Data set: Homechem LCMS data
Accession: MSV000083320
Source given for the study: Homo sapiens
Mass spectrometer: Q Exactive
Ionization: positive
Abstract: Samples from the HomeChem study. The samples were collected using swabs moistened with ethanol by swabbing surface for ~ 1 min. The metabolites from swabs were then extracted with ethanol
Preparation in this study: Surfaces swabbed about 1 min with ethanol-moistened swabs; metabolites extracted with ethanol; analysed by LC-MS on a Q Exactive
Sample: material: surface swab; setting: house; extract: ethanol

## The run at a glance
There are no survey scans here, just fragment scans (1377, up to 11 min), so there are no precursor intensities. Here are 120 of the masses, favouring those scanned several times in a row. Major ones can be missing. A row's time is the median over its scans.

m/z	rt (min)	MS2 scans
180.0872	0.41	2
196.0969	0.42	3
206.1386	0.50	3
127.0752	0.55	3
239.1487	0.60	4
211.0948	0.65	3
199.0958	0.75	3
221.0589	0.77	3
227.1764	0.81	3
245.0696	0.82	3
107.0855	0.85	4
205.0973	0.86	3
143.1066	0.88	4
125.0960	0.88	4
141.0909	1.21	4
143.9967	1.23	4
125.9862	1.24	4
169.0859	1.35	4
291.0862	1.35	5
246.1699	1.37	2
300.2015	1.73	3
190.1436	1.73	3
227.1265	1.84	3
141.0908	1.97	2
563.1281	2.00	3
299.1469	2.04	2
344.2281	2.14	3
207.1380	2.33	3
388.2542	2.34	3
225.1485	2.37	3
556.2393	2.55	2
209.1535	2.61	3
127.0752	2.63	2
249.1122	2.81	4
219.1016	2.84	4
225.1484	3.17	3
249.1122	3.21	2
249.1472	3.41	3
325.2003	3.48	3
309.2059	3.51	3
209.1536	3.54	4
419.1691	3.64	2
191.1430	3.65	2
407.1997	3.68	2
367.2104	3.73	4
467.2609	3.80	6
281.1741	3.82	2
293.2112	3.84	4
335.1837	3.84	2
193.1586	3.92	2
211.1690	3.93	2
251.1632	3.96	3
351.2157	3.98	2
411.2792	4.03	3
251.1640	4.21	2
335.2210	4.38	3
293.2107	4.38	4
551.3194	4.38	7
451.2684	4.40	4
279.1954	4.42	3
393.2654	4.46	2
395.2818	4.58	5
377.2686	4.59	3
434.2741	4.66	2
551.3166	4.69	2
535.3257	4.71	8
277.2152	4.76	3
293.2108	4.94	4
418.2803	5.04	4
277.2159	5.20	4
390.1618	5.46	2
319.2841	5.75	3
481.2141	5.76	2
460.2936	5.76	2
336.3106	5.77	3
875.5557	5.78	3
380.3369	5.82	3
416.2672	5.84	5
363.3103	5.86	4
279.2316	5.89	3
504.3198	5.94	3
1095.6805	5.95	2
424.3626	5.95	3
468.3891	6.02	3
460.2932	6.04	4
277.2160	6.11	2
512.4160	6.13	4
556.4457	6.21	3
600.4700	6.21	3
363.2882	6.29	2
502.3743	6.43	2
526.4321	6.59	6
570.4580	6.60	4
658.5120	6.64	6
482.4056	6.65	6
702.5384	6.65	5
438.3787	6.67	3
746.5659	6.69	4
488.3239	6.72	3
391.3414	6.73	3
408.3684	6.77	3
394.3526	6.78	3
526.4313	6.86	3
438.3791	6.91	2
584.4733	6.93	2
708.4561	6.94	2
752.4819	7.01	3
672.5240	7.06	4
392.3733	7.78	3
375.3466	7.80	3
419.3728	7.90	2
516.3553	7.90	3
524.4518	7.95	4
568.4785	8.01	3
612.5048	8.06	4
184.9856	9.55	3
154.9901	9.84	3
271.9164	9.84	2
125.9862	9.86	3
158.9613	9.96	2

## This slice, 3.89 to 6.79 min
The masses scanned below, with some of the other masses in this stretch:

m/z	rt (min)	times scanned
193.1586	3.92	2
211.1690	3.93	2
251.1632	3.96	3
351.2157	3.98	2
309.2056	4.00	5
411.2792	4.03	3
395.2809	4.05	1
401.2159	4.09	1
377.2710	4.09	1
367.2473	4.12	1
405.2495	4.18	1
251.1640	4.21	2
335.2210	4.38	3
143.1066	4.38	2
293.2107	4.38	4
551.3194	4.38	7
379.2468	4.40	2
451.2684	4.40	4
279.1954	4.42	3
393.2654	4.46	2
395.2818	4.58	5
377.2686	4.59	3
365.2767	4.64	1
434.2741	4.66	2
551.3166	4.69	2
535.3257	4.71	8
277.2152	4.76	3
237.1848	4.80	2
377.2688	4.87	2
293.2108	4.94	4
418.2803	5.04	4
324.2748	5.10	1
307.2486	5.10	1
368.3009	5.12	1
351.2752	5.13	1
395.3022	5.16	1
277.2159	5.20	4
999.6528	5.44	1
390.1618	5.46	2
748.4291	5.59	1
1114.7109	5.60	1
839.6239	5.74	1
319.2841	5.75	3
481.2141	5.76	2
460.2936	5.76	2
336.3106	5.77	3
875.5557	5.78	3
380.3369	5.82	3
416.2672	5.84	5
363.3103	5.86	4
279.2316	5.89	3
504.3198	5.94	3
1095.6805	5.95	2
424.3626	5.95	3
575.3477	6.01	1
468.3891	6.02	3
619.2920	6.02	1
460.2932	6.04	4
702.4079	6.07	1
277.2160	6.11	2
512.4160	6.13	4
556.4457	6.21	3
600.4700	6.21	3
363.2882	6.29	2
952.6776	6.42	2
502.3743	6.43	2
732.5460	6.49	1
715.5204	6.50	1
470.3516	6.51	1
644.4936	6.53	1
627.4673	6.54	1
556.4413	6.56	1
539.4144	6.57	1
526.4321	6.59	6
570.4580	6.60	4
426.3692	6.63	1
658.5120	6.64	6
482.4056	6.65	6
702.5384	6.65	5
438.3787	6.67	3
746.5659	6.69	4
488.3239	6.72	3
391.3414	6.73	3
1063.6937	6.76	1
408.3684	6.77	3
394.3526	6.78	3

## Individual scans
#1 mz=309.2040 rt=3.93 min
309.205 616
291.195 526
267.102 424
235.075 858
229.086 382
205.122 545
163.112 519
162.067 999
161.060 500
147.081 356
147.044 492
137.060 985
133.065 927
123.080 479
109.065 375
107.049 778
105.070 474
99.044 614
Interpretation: Tentative composition C18H29O4+.
Peak assignments:
  99.044 = C5H7O2+
  105.070 = C8H9+
  107.049 = C7H7O+
  109.065 = C7H9O+
  123.080 = C8H11O+
  133.065 = C9H9O+
  137.060 = C8H9O2+
  147.044 = C9H7O2+
  147.081 = C10H11O+
  161.060 = C10H9O2+
  162.067 = C10H10O2+•
  163.112 = C11H15O+
  205.122 = C13H17O2+
  291.195 = C18H27O3+ (H2O lost)
  309.205 = C18H29O4+ (precursor)

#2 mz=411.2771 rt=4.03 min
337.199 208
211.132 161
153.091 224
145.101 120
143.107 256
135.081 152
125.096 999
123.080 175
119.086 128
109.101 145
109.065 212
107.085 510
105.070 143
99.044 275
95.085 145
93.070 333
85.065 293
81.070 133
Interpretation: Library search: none. Ranked ion formulas (unconfirmed): C20H43O6S+, score 0.51. If right, neutral C20H42O6S, [M+H]+. Under C20H43O6S+: assigned product ions: 211.132 C12H19O3+, 153.091 C9H13O2+, 145.101 C11H13+, 143.107 C8H15O2+, 135.081 C9H11O+, 125.096 C8H13O+, 123.080 C8H11O+, 119.086 C9H11+, 109.101 C8H13+, 109.065 C7H9O+, 107.085 C8H11+, 105.070 C8H9+, 99.044 C5H7O2+, 95.085 C7H11+, 93.070 C7H9+, 85.065 C5H9O+, 81.070 C6H9+.

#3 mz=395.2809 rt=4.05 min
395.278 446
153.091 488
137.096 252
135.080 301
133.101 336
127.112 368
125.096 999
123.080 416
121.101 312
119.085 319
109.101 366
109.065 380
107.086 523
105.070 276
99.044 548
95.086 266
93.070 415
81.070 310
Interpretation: Tentative composition C23H39O5+.
Peak assignments:
  81.070 = C6H9+
  93.070 = C7H9+
  95.086 = C7H11+
  99.044 = C5H7O2+
  105.070 = C8H9+
  107.086 = C8H11+
  109.065 = C7H9O+
  109.101 = C8H13+
  119.085 = C9H11+
  121.101 = C9H13+
  123.080 = C8H11O+
  125.096 = C8H13O+
  127.112 = C8H15O+
  133.101 = C10H13+
  135.080 = C9H11O+
  137.096 = C9H13O+
  153.091 = C9H13O2+
  395.278 = C23H39O5+ (precursor)

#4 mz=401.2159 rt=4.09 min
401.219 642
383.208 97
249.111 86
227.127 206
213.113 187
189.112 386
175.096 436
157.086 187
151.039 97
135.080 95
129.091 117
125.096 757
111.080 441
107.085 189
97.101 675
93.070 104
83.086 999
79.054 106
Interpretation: Tentative composition C20H33O8+.
Peak assignments:
  79.054 = C6H7+
  83.086 = C6H11+
  93.070 = C7H9+
  97.101 = C7H13+
  107.085 = C8H11+
  111.080 = C7H11O+
  125.096 = C8H13O+
  129.091 = C7H13O2+
  135.080 = C9H11O+
  151.039 = C8H7O3+
  157.086 = C8H13O3+
  175.096 = C8H15O4+
  189.112 = C9H17O4+
  213.113 = C11H17O4+
  227.127 = C12H19O4+
  401.219 = C20H33O8+ (precursor)

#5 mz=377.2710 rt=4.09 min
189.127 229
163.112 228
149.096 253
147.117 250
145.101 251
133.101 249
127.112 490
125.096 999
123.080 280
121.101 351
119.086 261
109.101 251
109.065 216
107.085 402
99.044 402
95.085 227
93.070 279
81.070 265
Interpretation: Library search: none. Ranked ion formulas (unconfirmed): C20H41O4S+, score 0.87. If right, neutral C20H40O4S, [M+H]+. Under C20H41O4S+: peaks explained: 189.127 C13H17O+, 163.112 C11H15O+, 149.096 C10H13O+, 147.117 C11H15+, 145.101 C11H13+, 133.101 C10H13+, 127.112 C8H15O+, 125.096 C8H13O+, 123.080 C8H11O+, 121.101 C9H13+, 119.086 C9H11+, 109.101 C8H13+, 109.065 C7H9O+, 107.085 C8H11+, 99.044 C5H7O2+, 95.085 C7H11+, 93.070 C7H9+, 81.070 C6H9+.

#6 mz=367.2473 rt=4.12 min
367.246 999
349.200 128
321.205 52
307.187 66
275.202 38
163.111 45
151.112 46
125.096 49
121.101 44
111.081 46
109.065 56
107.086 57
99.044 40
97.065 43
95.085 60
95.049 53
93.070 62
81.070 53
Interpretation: Tentative composition C21H35O5+.
Chance of each structure for C21H34O5 [M+H]+:
  Cortolone, CC12CCC(O)CC1CCC1C2C(=O)CC2(C)C1CCC2(O)C(O)CO, p=0.25
  CC(=CC(=O)C(C)CCCC1(C)OCC2(CC(=O)O)CCC1O2)C(C)C, p=0.04
  something else, p=0.71
Peak assignments:
  81.070 = C6H9+
  93.070 = C7H9+
  95.049 = C6H7O+
  95.085 = C7H11+
  97.065 = C6H9O+
  99.044 = C5H7O2+
  107.086 = C8H11+
  109.065 = C7H9O+
  111.081 = C7H11O+
  121.101 = C9H13+
  125.096 = C8H13O+
  151.112 = C10H15O+
  163.111 = C11H15O+
  321.205 = C19H29O4+ (C2H6O lost)
  367.246 = C21H35O5+ (precursor)

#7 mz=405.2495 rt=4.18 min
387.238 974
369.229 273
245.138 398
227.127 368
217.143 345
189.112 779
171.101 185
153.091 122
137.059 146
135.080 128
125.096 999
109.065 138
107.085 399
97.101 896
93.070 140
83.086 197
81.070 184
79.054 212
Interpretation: Tentative composition C20H37O8+.
Peak assignments:
  79.054 = C6H7+
  81.070 = C6H9+
  83.086 = C6H11+
  93.070 = C7H9+
  97.101 = C7H13+
  107.085 = C8H11+
  109.065 = C7H9O+
  125.096 = C8H13O+
  135.080 = C9H11O+
  137.059 = C8H9O2+
  153.091 = C9H13O2+
  171.101 = C9H15O3+
  189.112 = C9H17O4+
  217.143 = C11H21O4+
  227.127 = C12H19O4+
  245.138 = C12H21O5+
  387.238 = C20H35O7+ (H2O lost)

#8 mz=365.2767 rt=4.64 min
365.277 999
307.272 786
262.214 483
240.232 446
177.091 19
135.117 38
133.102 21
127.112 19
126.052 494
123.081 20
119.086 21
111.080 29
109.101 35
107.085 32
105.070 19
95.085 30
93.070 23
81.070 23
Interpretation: [M+Na]+ of C19H38N2O3: Lauramidopropyl betaine, CCCCCCCCCCCC(=O)NCCC[N+](C)(C)CC(=O)[O-], or an isomer much like it. Class: Carboxylic acids and derivatives.
Peak assignments:
  107.085 = C8H11+
  109.101 = C8H13+
  126.052 = C4H9NNaO2+
  135.117 = C10H15+
  240.232 = C15H30NO+
  262.214 = C15H29NNaO+
  307.272 = C17H36N2NaO+ (C2H2O2 lost)
  365.277 = C19H38N2NaO3+ (precursor)

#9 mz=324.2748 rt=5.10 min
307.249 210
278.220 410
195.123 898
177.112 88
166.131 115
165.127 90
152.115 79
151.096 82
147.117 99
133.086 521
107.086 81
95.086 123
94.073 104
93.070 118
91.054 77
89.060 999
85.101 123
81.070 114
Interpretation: Tentatively CCCCCCCCOCCOCCOCCOCCO (C16H34O5, [M+NH4]+).
Chance of each structure for C16H34O5 [M+NH4]+:
  CCCCCCCCOCCOCCOCCOCCO, p=0.65
  something else, p=0.35
Peak assignments:
  81.070 = C6H9+
  85.101 = C6H13+
  89.060 = C4H9O2+
  91.054 = C7H7+
  93.070 = C7H9+
  95.086 = C7H11+
  107.086 = C8H11+
  133.086 = C6H13O3+
  147.117 = C11H15+
  151.096 = C6H15O4+
  165.127 = C11H17O+
  177.112 = C8H17O4+
  195.123 = C8H19O5+
  307.249 = C16H35O5+ (NH3 lost)

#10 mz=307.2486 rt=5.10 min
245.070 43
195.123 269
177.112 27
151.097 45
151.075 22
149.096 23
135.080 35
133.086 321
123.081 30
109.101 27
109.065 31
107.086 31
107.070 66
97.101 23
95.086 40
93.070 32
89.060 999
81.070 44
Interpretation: Appears at about the same time as scan 9, and the two masses fit one molecule, C16H34O5, as [M+NH4]+ there and [M+H]+ here. So this ion is probably C16H35O5+.
Chance of each structure for C16H34O5 [M+H]+:
  CCCCCCCCOCCOCCOCCOCCO, p=0.28
  something else, p=0.72
Peak assignments:
  81.070 = C6H9+
  89.060 = C4H9O2+
  95.086 = C7H11+
  107.070 = C4H11O3+
  133.086 = C6H13O3+
  151.097 = C6H15O4+
  195.123 = C8H19O5+

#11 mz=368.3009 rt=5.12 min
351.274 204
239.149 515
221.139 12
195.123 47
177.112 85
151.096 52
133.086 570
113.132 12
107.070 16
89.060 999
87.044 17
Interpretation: Likely 3,6,9,12,15-Pentaoxatricosan-1-ol, CCCCCCCCOCCOCCOCCOCCOCCO (C18H38O6, [M+NH4]+).
Chance of each structure for C18H38O6 [M+NH4]+:
  3,6,9,12,15-Pentaoxatricosan-1-ol, CCCCCCCCOCCOCCOCCOCCOCCO, p=0.71
  something else, p=0.29
Peak assignments:
  89.060 = C4H9O2+ (*CCOCCO)
  133.086 = C6H13O3+ (*CCOCCOCCO)
  151.096 = C6H15O4+ (*OCCOCCOCCO)
  177.112 = C8H17O4+ (*CCOCCOCCOCCO)
  195.123 = C8H19O5+ (*OCCOCCOCCOCCO)
  239.149 = C10H23O6+ (*OCCOCCOCCOCCOCCO)
  351.274 = C18H39O6+ (NH3 lost)

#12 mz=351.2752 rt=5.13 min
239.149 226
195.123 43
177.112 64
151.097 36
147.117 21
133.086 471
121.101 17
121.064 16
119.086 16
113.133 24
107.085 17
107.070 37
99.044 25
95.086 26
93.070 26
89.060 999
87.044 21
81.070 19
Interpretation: Elutes with scan 11, and together they fit one molecule, C18H38O6, as [M+NH4]+ there and [M+H]+ here. So this ion is probably C18H39O6+.
Chance of each structure for C18H38O6 [M+H]+:
  3,6,9,12,15-Pentaoxatricosan-1-ol, CCCCCCCCOCCOCCOCCOCCOCCO, p=0.50
  CCCCCC(CC)OCCOCCOCCOCCOCCO, p=0.04
  something else, p=0.46
Peak assignments:
  89.060 = C4H9O2+
  133.086 = C6H13O3+
  177.112 = C8H17O4+
  195.123 = C8H19O5+
  239.149 = C10H23O6+

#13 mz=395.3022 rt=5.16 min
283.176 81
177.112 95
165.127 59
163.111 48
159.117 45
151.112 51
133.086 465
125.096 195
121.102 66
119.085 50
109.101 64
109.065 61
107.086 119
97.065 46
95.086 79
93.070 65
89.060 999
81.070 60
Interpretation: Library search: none. Formula: undetermined. Small ions: 165.127 C11H17O+, 151.112 C10H15O+, 133.086 C6H13O3+, 125.096 C8H13O+, 121.102 C9H13+, 119.085 C9H11+, 109.101 C8H13+, 109.065 C7H9O+, 107.086 C8H11+, 95.086 C7H11+, 93.070 C7H9+, 89.060 C4H9O2+, 81.070 C6H9+. Commonly read as 133.086 (polyethylene glycol unit), 89.060 (polyethylene glycol unit), though other structures fit.

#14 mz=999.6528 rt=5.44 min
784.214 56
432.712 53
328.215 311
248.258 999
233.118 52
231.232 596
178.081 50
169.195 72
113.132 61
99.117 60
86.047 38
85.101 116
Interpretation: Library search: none. Formula: undetermined. Small ions: 169.195 C12H25+, 99.117 C7H15+, 85.101 C6H13+.

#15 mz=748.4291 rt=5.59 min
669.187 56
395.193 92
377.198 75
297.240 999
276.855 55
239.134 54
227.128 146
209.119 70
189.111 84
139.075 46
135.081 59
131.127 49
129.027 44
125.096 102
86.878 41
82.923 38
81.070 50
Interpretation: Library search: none. Ranked ion formulas (unconfirmed): C44H59N3NaO6+, score 0.11. Small ions: 135.081 C9H11O+, 125.096 C8H13O+.

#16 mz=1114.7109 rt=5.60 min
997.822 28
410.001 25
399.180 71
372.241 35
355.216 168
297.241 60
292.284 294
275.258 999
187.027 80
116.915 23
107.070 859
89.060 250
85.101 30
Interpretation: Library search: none. Formula: undetermined. Small ions: 107.070 C4H11O3+, 89.060 C4H9O2+. Commonly read as 89.060 (polyethylene glycol unit), though other structures fit.

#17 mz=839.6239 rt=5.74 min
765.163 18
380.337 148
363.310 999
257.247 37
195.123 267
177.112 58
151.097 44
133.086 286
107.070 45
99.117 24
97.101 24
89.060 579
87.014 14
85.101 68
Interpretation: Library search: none. Formula: undetermined. Small ions: 133.086 C6H13O3+, 89.060 C4H9O2+, 85.101 C6H13+. Commonly read as 133.086 (polyethylene glycol unit), 89.060 (polyethylene glycol unit), though other structures fit.

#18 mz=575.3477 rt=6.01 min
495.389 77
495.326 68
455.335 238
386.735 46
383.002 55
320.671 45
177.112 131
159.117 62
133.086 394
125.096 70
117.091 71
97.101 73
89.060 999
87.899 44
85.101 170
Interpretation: Tentatively CCCCCCCCCCCCOCCOCCOCCOCCOCCOCCOCCOS(=O)(=O)O or a related isomer (C26H54O11S, [M+H]+). Class: Organic sulfuric acids and derivatives.
Peak assignments:
  85.101 = C6H13+
  89.060 = C4H9O2+
  97.101 = C7H13+
  117.091 = C6H13O2+
  125.096 = C8H13O+
  133.086 = C6H13O3+
  159.117 = C12H15+
  177.112 = C8H17O4+
  495.389 = C26H55O8+ (SO3 lost)

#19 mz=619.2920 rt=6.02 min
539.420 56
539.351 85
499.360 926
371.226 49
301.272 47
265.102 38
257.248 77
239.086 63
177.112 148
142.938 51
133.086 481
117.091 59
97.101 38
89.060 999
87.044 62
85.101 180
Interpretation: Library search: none. Formula: undetermined. Small ions: 133.086 C6H13O3+, 117.091 C6H13O2+, 89.060 C4H9O2+, 87.044 C4H7O2+, 85.101 C6H13+. Commonly read as 133.086 (polyethylene glycol unit), 89.060 (polyethylene glycol unit), though other structures fit.

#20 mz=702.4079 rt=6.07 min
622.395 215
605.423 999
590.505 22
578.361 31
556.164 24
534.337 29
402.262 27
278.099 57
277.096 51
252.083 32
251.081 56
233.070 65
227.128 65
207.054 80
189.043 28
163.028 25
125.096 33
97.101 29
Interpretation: The ion is C30H65NNaO13S+. This ion alone may not settle the call.
Peak assignments:
  227.128 = C12H19O4+
  605.423 = C30H62NaO10+ (H3NO3S lost)
  622.395 = C29H61NNaO9S+ (CH4O4 lost)

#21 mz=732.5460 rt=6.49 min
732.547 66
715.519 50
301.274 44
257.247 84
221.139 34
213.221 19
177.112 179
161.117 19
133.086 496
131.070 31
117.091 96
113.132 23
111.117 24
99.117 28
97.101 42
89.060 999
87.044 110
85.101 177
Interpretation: Tentatively CCCCCCCCCCCCOCCOCCOCCOCCOCCOCCOCCOCCOCCOCCOCCOCCO or a related isomer (C36H74O13, [M+NH4]+). Class: Organooxygen compounds.
Peak assignments:
  85.101 = C6H13+
  87.044 = C4H7O2+
  89.060 = C4H9O2+
  97.101 = C7H13+
  117.091 = C6H13O2+
  133.086 = C6H13O3+
  177.112 = C8H17O4+
  257.247 = C16H33O2+
  301.274 = C18H37O3+
  715.519 = C36H75O13+ (NH3 lost)
  732.547 = C36H78NO13+ (precursor)

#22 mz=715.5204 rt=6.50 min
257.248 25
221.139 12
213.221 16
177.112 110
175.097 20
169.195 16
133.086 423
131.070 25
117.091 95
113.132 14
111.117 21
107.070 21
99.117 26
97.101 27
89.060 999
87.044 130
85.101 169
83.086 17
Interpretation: Elutes with scan 21, and the two masses fit one molecule, C36H74O13, as [M+NH4]+ there and [M+H]+ here. The ion is then C36H75O13+.
Peak assignments:
  85.101 = C6H13+
  87.044 = C4H7O2+
  89.060 = C4H9O2+
  117.091 = C6H13O2+
  133.086 = C6H13O3+
  177.112 = C8H17O4+

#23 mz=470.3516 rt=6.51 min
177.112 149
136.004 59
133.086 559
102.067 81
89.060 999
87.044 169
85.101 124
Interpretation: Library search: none. Formula: undetermined. Small ions: 133.086 C6H13O3+, 89.060 C4H9O2+, 87.044 C4H7O2+, 85.101 C6H13+. Commonly read as 133.086 (polyethylene glycol unit), 89.060 (polyethylene glycol unit), though other structures fit.

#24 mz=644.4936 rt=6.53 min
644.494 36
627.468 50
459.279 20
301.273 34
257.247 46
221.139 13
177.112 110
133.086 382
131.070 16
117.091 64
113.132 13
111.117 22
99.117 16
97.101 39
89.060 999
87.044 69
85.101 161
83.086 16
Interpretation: Tentatively CCCCCCCCCCCCOCCOCCOCCOCCOCCOCCOCCOCCOCCOCCO or a related isomer (C32H66O11, [M+NH4]+). Class: Organooxygen compounds.
Peak assignments:
  85.101 = C6H13+
  87.044 = C4H7O2+
  89.060 = C4H9O2+
  117.091 = C6H13O2+
  133.086 = C6H13O3+
  177.112 = C8H17O4+
  257.247 = C16H33O2+
  627.468 = C32H67O11+ (NH3 lost)
  644.494 = C32H70NO11+ (precursor)

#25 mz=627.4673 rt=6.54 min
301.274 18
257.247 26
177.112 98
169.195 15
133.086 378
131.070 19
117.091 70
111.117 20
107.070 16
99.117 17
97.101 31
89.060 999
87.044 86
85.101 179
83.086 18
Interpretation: Comes out with scan 24, and together they fit one molecule, C32H66O11, as [M+NH4]+ there and [M+H]+ here. The ion is then C32H67O11+.
Peak assignments:
  85.101 = C6H13+
  87.044 = C4H7O2+
  89.060 = C4H9O2+
  117.091 = C6H13O2+
  133.086 = C6H13O3+
  177.112 = C8H17O4+

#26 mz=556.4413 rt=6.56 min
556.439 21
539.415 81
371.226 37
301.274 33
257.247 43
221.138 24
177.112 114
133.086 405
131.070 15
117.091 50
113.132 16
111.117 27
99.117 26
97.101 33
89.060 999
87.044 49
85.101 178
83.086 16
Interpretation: Tentatively Octaethylene glycol monododecyl ether, CCCCCCCCCCCCOCCOCCOCCOCCOCCOCCOCCOCCO or a related isomer (C28H58O9, [M+NH4]+). Class: Organooxygen compounds.
Peak assignments:
  85.101 = C6H13+
  87.044 = C4H7O2+
  89.060 = C4H9O2+
  117.091 = C6H13O2+
  133.086 = C6H13O3+
  177.112 = C8H17O4+
  257.247 = C16H33O2+
  539.415 = C28H59O9+ (NH3 lost)
  556.439 = C28H62NO9+ (precursor)

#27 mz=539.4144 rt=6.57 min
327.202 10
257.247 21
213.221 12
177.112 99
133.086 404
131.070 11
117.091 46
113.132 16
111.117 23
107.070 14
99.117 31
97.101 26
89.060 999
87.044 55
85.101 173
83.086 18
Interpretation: Elutes with scan 26, and the two masses fit one molecule, C28H58O9, as [M+NH4]+ there and [M+H]+ here. That would make the ion C28H59O9+.
Peak assignments:
  85.101 = C6H13+
  87.044 = C4H7O2+
  89.060 = C4H9O2+
  117.091 = C6H13O2+
  133.086 = C6H13O3+
  177.112 = C8H17O4+

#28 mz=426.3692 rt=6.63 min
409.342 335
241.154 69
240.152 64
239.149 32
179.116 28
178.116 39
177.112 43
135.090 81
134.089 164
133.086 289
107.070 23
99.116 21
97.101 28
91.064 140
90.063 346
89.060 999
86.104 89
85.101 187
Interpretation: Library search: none. Formula: undetermined. Precursor loses NH3 to 409.342. Small ions: 133.086 C6H13O3+, 89.060 C4H9O2+, 85.101 C6H13+. Commonly read as 133.086 (polyethylene glycol unit), 89.060 (polyethylene glycol unit), though other structures fit.

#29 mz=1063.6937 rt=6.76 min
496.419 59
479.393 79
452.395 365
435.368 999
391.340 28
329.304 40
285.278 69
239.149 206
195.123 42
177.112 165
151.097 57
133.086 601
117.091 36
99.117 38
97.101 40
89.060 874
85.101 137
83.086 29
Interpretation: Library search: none. Formula: undetermined. Small ions: 151.097 C6H15O4+, 133.086 C6H13O3+, 89.060 C4H9O2+, 85.101 C6H13+. Commonly read as 133.086 (polyethylene glycol unit), 89.060 (polyethylene glycol unit), though other structures fit.

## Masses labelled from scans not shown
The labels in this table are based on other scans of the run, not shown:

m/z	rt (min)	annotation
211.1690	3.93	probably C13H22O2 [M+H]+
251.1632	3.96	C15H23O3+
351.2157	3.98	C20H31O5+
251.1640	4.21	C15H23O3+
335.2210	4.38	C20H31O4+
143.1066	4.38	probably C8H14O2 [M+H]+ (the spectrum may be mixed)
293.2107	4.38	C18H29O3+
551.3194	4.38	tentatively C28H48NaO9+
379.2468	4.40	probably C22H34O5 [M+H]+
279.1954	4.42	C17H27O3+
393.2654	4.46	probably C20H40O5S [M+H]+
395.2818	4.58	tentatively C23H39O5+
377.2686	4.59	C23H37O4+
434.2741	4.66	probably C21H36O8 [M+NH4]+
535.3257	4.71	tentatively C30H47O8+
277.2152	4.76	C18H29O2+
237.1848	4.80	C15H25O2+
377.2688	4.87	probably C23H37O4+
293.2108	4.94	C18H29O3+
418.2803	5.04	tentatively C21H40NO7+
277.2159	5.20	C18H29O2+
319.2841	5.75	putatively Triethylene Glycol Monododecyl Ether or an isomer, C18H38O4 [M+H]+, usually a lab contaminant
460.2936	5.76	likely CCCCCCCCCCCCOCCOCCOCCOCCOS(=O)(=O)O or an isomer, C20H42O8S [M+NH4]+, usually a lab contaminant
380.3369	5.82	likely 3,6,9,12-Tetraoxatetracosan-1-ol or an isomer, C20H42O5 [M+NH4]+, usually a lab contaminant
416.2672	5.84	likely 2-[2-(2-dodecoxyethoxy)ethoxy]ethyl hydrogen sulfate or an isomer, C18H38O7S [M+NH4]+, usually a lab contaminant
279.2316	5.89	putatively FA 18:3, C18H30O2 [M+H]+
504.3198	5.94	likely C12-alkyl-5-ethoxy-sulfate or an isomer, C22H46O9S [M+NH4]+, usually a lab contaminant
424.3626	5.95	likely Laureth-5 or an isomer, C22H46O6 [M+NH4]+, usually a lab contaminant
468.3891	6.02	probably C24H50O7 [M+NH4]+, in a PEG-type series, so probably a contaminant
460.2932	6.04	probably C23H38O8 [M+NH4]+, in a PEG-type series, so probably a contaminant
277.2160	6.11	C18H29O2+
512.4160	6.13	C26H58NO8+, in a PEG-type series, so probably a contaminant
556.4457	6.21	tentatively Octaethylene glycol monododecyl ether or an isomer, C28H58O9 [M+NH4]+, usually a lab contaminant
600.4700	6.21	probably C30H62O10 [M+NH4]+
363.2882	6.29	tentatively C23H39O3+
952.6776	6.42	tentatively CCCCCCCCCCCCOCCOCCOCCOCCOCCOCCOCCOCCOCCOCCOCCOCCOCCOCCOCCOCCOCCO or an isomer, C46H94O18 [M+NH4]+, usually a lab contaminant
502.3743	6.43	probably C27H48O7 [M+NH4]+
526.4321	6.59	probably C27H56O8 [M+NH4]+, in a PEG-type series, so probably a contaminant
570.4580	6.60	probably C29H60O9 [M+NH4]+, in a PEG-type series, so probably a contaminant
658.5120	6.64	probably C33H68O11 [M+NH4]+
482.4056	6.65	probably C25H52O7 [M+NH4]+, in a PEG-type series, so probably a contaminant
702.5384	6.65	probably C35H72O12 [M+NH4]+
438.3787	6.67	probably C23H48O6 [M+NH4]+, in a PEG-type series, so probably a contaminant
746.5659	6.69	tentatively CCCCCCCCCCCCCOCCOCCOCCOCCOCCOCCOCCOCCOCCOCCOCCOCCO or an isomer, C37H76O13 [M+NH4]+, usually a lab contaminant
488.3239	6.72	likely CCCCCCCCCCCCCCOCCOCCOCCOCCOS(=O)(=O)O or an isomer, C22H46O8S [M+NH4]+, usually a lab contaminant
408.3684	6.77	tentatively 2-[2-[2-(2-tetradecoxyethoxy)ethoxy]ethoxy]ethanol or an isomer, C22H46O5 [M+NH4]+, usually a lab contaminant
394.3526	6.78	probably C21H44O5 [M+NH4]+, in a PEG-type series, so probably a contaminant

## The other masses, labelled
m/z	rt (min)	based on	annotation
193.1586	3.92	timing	probably [M+H-H2O]+ of the molecule that gives 211.1690 (C13H22O2)
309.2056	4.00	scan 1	tentatively C18H29O4+
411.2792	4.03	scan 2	unknown
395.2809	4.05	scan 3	tentatively C23H39O5+
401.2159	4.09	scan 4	tentatively C20H33O8+
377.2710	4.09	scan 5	unknown
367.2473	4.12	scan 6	tentatively C21H35O5+
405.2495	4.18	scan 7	tentatively C20H37O8+
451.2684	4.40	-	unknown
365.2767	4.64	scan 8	Lauramidopropyl betaine or an isomer, C19H38N2O3 [M+Na]+, usually a lab contaminant
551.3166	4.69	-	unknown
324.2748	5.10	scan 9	tentatively CCCCCCCCOCCOCCOCCOCCO, C16H34O5 [M+NH4]+, usually a lab contaminant
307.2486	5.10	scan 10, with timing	probably [M+H]+ of the molecule that gives 324.2748 (tentatively CCCCCCCCOCCOCCOCCOCCO), usually a lab contaminant
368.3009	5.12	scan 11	likely 3,6,9,12,15-Pentaoxatricosan-1-ol, C18H38O6 [M+NH4]+, usually a lab contaminant
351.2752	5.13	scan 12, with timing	probably [M+H]+ of the molecule that gives 368.3009 (likely 3,6,9,12,15-Pentaoxatricosan-1-ol), usually a lab contaminant
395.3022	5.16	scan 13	unknown
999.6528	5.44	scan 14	unknown
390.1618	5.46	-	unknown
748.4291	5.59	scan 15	unknown
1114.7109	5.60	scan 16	unknown
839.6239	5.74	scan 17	unknown
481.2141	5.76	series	likely a PEG-type polymer or detergent, one of a series 44.026 Da apart in neutral mass
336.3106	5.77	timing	probably [M+NH4]+ of the molecule that gives 319.2841 (putatively Triethylene Glycol Monododecyl Ether or an isomer), usually a lab contaminant
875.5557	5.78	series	likely a PEG-type polymer or detergent, one of a series 44.026 Da apart in neutral mass
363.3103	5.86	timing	probably [M+H]+ of the molecule that gives 380.3369 (likely 3,6,9,12-Tetraoxatetracosan-1-ol or an isomer), usually a lab contaminant
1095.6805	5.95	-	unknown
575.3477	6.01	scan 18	tentatively CCCCCCCCCCCCOCCOCCOCCOCCOCCOCCOCCOS(=O)(=O)O or an isomer, C26H54O11S [M+H]+, usually a lab contaminant
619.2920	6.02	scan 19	unknown
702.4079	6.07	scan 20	probably C30H65NNaO13S+
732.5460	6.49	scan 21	tentatively CCCCCCCCCCCCOCCOCCOCCOCCOCCOCCOCCOCCOCCOCCOCCOCCO or an isomer, C36H74O13 [M+NH4]+, usually a lab contaminant
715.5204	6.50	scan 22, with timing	probably [M+H]+ of the molecule that gives 732.5460 (C36H74O13), usually a lab contaminant
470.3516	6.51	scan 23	unknown
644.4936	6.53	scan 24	tentatively CCCCCCCCCCCCOCCOCCOCCOCCOCCOCCOCCOCCOCCOCCO or an isomer, C32H66O11 [M+NH4]+, usually a lab contaminant
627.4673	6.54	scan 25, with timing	probably [M+H]+ of the molecule that gives 644.4936 (tentatively CCCCCCCCCCCCOCCOCCOCCOCCOCCOCCOCCOCCOCCOCCO or an isomer), usually a lab contaminant
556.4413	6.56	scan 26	tentatively Octaethylene glycol monododecyl ether or an isomer, C28H58O9 [M+NH4]+, usually a lab contaminant
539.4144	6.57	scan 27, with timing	probably [M+H]+ of the molecule that gives 556.4413 (tentatively Octaethylene glycol monododecyl ether or an isomer), usually a lab contaminant
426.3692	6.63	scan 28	unknown
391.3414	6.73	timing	probably [M+H]+ of the molecule that gives 408.3684 (C22H46O5), usually a lab contaminant
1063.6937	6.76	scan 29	unknown

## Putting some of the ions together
- At 3.93 min, 2 masses probably come from one molecule, C13H22O2: 211.1690 [M+H]+ and 193.1586 [M+H-H2O]+.
- At 5.10 min, 2 masses probably come from one molecule, tentatively CCCCCCCCOCCOCCOCCOCCO (C16H34O5), usually a lab contaminant: 324.2748 [M+NH4]+ and 307.2486 [M+H]+.
- At 5.12 min, 2 masses probably come from one molecule, likely 3,6,9,12,15-Pentaoxatricosan-1-ol (C18H38O6), usually a lab contaminant: 368.3009 [M+NH4]+ and 351.2752 [M+H]+.
- At 5.75 min, 2 masses probably come from one molecule, putatively Triethylene Glycol Monododecyl Ether or an isomer (C18H38O4), usually a lab contaminant: 319.2841 [M+H]+ and 336.3106 [M+NH4]+.
- At 5.82 min, 2 masses probably come from one molecule, likely 3,6,9,12-Tetraoxatetracosan-1-ol or an isomer (C20H42O5), usually a lab contaminant: 380.3369 [M+NH4]+ and 363.3103 [M+H]+.
- At 6.49 min, 2 masses probably come from one molecule, tentatively CCCCCCCCCCCCOCCOCCOCCOCCOCCOCCOCCOCCOCCOCCOCCOCCO or an isomer (C36H74O13), usually a lab contaminant: 732.5460 [M+NH4]+ and 715.5204 [M+H]+.
- At 6.53 min, 2 masses probably come from one molecule, tentatively CCCCCCCCCCCCOCCOCCOCCOCCOCCOCCOCCOCCOCCOCCO or an isomer (C32H66O11), usually a lab contaminant: 644.4936 [M+NH4]+ and 627.4673 [M+H]+.
- At 6.56 min, 2 masses probably come from one molecule, tentatively Octaethylene glycol monododecyl ether or an isomer (C28H58O9), usually a lab contaminant: 556.4413 [M+NH4]+ and 539.4144 [M+H]+.
- At 6.77 min, 2 masses probably come from one molecule, tentatively 2-[2-[2-(2-tetradecoxyethoxy)ethoxy]ethoxy]ethanol or an isomer (C22H46O5), usually a lab contaminant: 408.3684 [M+NH4]+ and 391.3414 [M+H]+.